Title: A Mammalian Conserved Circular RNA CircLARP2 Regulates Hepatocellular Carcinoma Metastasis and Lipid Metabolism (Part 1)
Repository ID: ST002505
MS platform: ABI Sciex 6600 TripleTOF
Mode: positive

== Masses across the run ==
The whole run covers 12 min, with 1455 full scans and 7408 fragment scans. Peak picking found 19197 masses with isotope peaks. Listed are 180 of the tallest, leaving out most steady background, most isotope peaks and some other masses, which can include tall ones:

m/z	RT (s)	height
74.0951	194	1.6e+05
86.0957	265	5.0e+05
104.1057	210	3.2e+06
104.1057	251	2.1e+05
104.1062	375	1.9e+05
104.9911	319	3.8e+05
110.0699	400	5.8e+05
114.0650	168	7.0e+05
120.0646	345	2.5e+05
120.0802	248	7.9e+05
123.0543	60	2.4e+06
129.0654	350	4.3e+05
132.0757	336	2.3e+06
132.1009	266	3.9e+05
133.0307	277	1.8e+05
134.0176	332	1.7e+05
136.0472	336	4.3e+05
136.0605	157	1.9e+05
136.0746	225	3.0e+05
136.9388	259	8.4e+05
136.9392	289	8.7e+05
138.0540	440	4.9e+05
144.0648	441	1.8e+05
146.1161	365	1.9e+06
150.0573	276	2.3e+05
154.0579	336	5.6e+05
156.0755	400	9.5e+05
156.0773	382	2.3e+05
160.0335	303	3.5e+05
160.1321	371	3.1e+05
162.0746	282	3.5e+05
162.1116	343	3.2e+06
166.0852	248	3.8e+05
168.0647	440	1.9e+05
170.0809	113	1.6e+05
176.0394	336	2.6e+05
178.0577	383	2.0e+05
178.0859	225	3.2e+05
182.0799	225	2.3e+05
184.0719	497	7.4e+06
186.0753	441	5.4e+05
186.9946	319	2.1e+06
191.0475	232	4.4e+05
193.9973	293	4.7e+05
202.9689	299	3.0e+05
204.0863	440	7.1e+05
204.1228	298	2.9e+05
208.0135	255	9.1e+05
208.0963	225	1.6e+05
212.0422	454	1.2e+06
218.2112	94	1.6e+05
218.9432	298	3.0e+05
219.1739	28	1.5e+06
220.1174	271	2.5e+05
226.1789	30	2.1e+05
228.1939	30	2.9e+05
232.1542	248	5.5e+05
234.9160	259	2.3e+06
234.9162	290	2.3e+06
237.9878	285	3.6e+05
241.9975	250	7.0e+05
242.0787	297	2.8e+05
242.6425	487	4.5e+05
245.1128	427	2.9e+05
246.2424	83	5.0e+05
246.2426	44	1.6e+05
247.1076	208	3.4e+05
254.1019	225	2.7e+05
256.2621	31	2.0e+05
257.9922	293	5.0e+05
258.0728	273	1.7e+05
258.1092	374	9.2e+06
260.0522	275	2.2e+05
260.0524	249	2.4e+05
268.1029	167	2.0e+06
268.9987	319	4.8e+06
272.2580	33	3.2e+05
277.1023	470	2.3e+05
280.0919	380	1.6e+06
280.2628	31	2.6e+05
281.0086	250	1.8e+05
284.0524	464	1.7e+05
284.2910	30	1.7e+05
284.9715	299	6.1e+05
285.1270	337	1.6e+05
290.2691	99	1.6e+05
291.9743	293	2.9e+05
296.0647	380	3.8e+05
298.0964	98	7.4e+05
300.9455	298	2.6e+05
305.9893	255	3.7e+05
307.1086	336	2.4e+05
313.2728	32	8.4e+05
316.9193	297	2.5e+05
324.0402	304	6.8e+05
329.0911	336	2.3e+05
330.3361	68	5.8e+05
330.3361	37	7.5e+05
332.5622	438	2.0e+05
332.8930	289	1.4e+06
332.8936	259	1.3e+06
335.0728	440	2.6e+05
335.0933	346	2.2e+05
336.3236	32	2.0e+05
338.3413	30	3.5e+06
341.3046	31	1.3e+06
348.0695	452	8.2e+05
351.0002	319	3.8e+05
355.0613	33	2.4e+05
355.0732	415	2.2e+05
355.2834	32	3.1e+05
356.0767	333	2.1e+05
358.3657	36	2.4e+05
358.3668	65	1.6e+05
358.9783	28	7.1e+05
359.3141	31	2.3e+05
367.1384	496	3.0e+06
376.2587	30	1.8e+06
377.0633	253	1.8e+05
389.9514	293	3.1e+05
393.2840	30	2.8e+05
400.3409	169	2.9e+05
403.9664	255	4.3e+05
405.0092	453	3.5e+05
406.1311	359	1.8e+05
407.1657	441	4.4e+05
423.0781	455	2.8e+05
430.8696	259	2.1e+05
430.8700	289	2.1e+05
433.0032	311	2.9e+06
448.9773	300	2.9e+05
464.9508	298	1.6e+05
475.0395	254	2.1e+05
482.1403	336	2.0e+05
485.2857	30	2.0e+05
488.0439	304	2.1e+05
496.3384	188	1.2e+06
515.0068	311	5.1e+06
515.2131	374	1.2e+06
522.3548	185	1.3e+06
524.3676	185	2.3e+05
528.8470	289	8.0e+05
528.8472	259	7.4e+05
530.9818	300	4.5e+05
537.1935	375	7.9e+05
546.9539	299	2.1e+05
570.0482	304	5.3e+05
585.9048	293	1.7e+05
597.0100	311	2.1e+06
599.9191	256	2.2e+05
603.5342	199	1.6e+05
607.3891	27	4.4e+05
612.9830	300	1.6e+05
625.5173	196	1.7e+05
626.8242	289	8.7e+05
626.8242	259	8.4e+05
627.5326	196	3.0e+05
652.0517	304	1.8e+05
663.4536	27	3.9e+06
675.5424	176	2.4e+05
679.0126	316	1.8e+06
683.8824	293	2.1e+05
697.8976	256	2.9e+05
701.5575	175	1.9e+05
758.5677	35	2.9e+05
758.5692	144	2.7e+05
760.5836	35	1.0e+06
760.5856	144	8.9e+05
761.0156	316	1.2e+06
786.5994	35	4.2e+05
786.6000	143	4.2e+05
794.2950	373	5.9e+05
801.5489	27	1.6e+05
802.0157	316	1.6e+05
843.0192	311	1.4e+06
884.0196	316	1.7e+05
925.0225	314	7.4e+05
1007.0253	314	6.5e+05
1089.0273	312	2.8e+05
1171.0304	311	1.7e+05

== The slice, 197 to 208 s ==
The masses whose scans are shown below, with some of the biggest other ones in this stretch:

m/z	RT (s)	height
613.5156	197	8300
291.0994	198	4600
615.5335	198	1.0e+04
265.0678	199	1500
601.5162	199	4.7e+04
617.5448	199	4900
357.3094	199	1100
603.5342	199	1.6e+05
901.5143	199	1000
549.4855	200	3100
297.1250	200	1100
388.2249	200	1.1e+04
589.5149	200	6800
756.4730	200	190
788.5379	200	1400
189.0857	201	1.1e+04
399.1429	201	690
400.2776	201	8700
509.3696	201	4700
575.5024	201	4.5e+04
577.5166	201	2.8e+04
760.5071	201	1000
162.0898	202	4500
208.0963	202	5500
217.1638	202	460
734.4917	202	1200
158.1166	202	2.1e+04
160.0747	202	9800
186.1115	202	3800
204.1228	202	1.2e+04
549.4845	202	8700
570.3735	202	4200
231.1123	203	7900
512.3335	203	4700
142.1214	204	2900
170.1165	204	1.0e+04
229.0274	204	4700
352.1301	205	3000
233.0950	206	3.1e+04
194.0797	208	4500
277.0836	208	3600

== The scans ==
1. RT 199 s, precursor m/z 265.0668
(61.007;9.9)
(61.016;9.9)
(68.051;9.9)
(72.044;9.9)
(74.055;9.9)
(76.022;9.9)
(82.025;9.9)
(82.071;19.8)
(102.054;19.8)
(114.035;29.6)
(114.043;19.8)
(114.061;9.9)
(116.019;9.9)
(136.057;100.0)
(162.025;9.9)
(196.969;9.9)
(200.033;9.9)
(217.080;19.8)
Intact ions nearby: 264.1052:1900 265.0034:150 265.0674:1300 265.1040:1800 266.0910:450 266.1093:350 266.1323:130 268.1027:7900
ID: Low-mass fragments fit 102.054 C4H8NO2+, 72.044 C3H6NO+. The spectrum may be mixed.

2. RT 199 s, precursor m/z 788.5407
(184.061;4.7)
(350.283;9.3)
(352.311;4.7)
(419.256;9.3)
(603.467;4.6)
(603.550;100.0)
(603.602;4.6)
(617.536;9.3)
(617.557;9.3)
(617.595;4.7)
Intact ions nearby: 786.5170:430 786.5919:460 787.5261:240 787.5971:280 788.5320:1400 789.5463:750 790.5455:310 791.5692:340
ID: Ion formula probably C42H79NO10P+. Estimated probability 0.66.
Peak formulas, by exact mass: m/z 184.061 C8H10NO4+ | m/z 603.602 C41H79O2+

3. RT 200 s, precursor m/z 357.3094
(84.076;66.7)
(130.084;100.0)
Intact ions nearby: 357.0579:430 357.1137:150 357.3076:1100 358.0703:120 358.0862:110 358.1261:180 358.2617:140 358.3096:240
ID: Ion formula probably C20H41N2O3+. A better scan would help confirm this. Much of the strong signal is not assigned to this ion.

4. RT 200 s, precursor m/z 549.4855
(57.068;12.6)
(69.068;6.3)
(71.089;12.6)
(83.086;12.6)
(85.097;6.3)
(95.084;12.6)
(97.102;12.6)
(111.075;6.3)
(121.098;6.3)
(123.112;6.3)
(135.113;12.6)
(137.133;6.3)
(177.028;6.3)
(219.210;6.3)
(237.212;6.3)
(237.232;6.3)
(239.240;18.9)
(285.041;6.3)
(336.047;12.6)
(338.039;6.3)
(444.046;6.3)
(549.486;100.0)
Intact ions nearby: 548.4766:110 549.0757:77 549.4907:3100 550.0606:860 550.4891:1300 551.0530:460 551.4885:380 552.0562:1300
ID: Ion formula probably C35H65O4+.

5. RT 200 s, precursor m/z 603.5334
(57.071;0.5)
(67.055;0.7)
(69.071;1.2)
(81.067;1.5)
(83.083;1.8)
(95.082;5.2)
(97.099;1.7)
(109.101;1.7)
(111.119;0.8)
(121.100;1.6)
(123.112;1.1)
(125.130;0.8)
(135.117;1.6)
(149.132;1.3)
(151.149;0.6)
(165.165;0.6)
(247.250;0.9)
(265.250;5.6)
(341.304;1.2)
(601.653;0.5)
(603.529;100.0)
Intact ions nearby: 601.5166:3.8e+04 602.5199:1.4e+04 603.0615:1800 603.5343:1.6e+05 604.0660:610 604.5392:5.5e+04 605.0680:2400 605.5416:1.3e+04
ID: C39H71O4+; most likely C39H72O5 as [M+H-H2O]+. No structure assigned. Estimated probability 0.98. Class: Glycerolipids.
Peak formulas, by exact mass: m/z 57.071 C4H9+ | m/z 67.055 C5H7+ | m/z 69.071 C5H9+ | m/z 109.101 C8H13+ | m/z 121.100 C9H13+ | m/z 135.117 C10H15+ | m/z 149.132 C11H17+ | m/z 151.149 C11H19+ | m/z 165.165 C12H21+ | m/z 265.250 C18H33O+ | m/z 341.304 C21H41O3+ | m/z 603.529 C39H71O4+ (precursor)

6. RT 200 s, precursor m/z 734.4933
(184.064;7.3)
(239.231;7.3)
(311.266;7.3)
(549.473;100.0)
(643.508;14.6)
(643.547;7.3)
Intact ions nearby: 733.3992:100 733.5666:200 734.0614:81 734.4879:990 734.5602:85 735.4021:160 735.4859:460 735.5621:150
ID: Ion formula probably C38H73NO10P+. A better scan would help confirm this. Estimated probability 0.70.
Peak formulas, by exact mass: m/z 549.473 C31H65O7+

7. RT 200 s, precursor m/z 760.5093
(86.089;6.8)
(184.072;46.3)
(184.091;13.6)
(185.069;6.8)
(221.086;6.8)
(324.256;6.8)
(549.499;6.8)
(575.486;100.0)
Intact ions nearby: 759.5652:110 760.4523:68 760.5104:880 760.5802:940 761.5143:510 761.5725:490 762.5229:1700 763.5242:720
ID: C40H75NO10P+; most likely C40H74NO10P as [M+H]+. No structure assigned. Estimated probability 0.72. Class: Glycerophospholipids. The spectrum may be mixed.
Peak formulas, by exact mass: m/z 184.072 C5H15NO4P+ | m/z 575.486 C33H67O7+

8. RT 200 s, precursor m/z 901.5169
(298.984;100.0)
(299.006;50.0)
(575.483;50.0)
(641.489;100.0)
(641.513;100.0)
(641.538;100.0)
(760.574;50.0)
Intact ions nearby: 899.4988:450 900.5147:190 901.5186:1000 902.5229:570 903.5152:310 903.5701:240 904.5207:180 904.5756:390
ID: Probably PI 36:2, C45H83O13P, as [M+K]+. Another ion of the same compound would help confirm this. Estimated probability 0.74.

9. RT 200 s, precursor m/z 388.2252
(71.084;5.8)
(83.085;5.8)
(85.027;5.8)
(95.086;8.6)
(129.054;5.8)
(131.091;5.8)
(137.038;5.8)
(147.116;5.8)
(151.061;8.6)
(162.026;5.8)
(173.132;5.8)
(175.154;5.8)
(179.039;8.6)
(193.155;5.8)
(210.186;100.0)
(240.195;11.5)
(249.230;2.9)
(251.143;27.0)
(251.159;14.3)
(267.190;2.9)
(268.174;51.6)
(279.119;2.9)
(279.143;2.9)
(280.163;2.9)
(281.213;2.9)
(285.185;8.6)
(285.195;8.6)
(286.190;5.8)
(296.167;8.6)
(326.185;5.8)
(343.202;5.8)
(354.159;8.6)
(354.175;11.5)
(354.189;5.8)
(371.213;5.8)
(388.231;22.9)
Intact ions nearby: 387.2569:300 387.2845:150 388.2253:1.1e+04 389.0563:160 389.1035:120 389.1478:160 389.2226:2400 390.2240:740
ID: Low-mass fragments fit 173.132 C13H17+, 95.086 C7H11+, 83.085 C6H11+, 71.084 C5H11+. Formula candidates: C18H34N3O4S+, score 0.09.

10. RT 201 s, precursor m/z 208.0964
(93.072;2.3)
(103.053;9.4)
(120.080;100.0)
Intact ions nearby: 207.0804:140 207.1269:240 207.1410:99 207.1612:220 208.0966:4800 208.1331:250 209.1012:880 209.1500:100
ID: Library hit: N-acetylphenylalanine; C11H13NO3; [M+H]+; CC(=O)NC(Cc1ccccc1)C(=O)O. (Organic acids and derivatives > Carboxylic acids and derivatives).
Peak formulas, by exact mass: m/z 103.053 C8H7+ | m/z 120.080 C8H10N+ phenylalanine immonium

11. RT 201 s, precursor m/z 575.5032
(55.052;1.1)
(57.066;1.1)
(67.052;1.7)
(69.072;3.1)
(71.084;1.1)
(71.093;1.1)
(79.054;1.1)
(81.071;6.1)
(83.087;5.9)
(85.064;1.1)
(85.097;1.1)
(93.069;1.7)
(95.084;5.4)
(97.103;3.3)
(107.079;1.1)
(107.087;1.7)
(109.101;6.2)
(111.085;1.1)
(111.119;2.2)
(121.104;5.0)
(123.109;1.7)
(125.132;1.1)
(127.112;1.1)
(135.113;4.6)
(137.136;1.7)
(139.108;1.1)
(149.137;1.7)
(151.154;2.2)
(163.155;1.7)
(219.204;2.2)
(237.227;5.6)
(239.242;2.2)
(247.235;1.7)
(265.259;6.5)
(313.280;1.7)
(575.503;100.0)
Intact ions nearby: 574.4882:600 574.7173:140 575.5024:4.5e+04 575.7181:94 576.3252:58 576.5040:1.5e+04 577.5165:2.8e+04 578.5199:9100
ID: Ion formula probably C37H67O4+.

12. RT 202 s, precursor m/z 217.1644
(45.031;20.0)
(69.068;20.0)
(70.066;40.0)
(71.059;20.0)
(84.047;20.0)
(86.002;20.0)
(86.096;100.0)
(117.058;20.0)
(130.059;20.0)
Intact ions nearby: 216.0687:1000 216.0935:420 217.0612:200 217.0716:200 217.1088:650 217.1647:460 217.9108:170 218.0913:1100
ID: Low-mass fragments fit 86.096 C5H12N+, 71.059 C3H7N2+, 70.066 C4H8N+. Possible markers: 86.096 (leucine or isoleucine immonium), 70.066 (proline immonium). Formula candidates: C9H21N4O2+, score 0.41. The spectrum may be mixed.

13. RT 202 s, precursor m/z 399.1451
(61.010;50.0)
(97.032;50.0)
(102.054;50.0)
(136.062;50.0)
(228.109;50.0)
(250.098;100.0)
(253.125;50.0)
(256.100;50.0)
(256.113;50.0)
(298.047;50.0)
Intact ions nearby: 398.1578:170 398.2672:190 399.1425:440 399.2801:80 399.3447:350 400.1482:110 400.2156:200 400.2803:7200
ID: Ion formula C15H23N6O5S+; adduct and structure open. Estimated probability 1.00. Class: 5'-deoxyribonucleosides.
Peak formulas, by exact mass: m/z 61.010 C2H5S+ | m/z 102.054 C4H8NO2+ | m/z 136.062 C5H6N5+ | m/z 228.109 C8H14N5O3+ | m/z 256.100 C12H18NO3S+ | m/z 298.047 C11H12N3O5S+

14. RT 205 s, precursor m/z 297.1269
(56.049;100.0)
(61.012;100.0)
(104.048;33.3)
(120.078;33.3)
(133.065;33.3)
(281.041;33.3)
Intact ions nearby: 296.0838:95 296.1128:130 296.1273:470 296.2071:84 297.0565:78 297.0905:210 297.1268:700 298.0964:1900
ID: [M+H]+ of C14H20N2O3S; probably H-Met-Phe-OH, CSCCC(N)C(=O)NC(Cc1ccccc1)C(=O)O or a near isomer. Estimated probability 0.79. Class: Carboxylic acids and derivatives.
Peak formulas, by exact mass: m/z 56.049 C3H6N+ | m/z 104.048 C7H6N+ | m/z 133.065 C9H9O+

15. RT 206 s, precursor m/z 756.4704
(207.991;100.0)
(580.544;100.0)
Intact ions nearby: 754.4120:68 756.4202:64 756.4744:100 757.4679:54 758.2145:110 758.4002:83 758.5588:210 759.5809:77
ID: Tentatively the lipid PS 32:1 (C38H72NO10P, [M+Na]+). Another ion of the same compound would help confirm this. Estimated probability 0.57. The spectrum may be mixed.

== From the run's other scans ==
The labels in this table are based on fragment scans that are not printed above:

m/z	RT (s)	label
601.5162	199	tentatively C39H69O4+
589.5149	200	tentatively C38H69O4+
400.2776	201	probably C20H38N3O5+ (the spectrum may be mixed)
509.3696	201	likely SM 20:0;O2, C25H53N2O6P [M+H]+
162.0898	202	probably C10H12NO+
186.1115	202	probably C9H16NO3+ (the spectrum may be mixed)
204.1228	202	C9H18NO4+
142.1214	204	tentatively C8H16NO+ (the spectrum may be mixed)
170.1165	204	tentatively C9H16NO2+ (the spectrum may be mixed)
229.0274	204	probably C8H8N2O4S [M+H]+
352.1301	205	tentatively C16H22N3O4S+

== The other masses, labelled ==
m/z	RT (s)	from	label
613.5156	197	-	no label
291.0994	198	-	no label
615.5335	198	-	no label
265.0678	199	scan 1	no label
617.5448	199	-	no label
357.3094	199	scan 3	tentatively C20H41N2O3+ (the spectrum may be mixed)
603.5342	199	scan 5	probably C39H72O5 [M+H-H2O]+
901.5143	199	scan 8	likely PI 36:2, C45H83O13P [M+K]+
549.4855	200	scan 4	tentatively C35H65O4+
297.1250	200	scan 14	likely H-Met-Phe-OH or an isomer, C14H20N2O3S [M+H]+
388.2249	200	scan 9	no label
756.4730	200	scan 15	tentatively PS 32:1, C38H72NO10P [M+Na]+ (the spectrum may be mixed)
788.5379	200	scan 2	tentatively C42H79NO10P+
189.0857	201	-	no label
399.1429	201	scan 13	C15H23N6O5S+
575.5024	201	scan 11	tentatively C37H67O4+
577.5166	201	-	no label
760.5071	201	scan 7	probably C40H74NO10P [M+H]+ (the spectrum may be mixed)
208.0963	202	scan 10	putatively N-acetylphenylalanine, C11H13NO3 [M+H]+
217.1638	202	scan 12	no label
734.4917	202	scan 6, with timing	probably [M+H]+ of the molecule that gives 756.4730 (tentatively PS 32:1)
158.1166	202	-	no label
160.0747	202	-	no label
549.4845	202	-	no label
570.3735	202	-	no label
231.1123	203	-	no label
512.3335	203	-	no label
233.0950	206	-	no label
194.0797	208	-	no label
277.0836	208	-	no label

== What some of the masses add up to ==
- At 200 s, 2 masses probably come from one molecule, tentatively PS 32:1 (C38H72NO10P): 756.4730 [M+Na]+ and 734.4917 [M+H]+.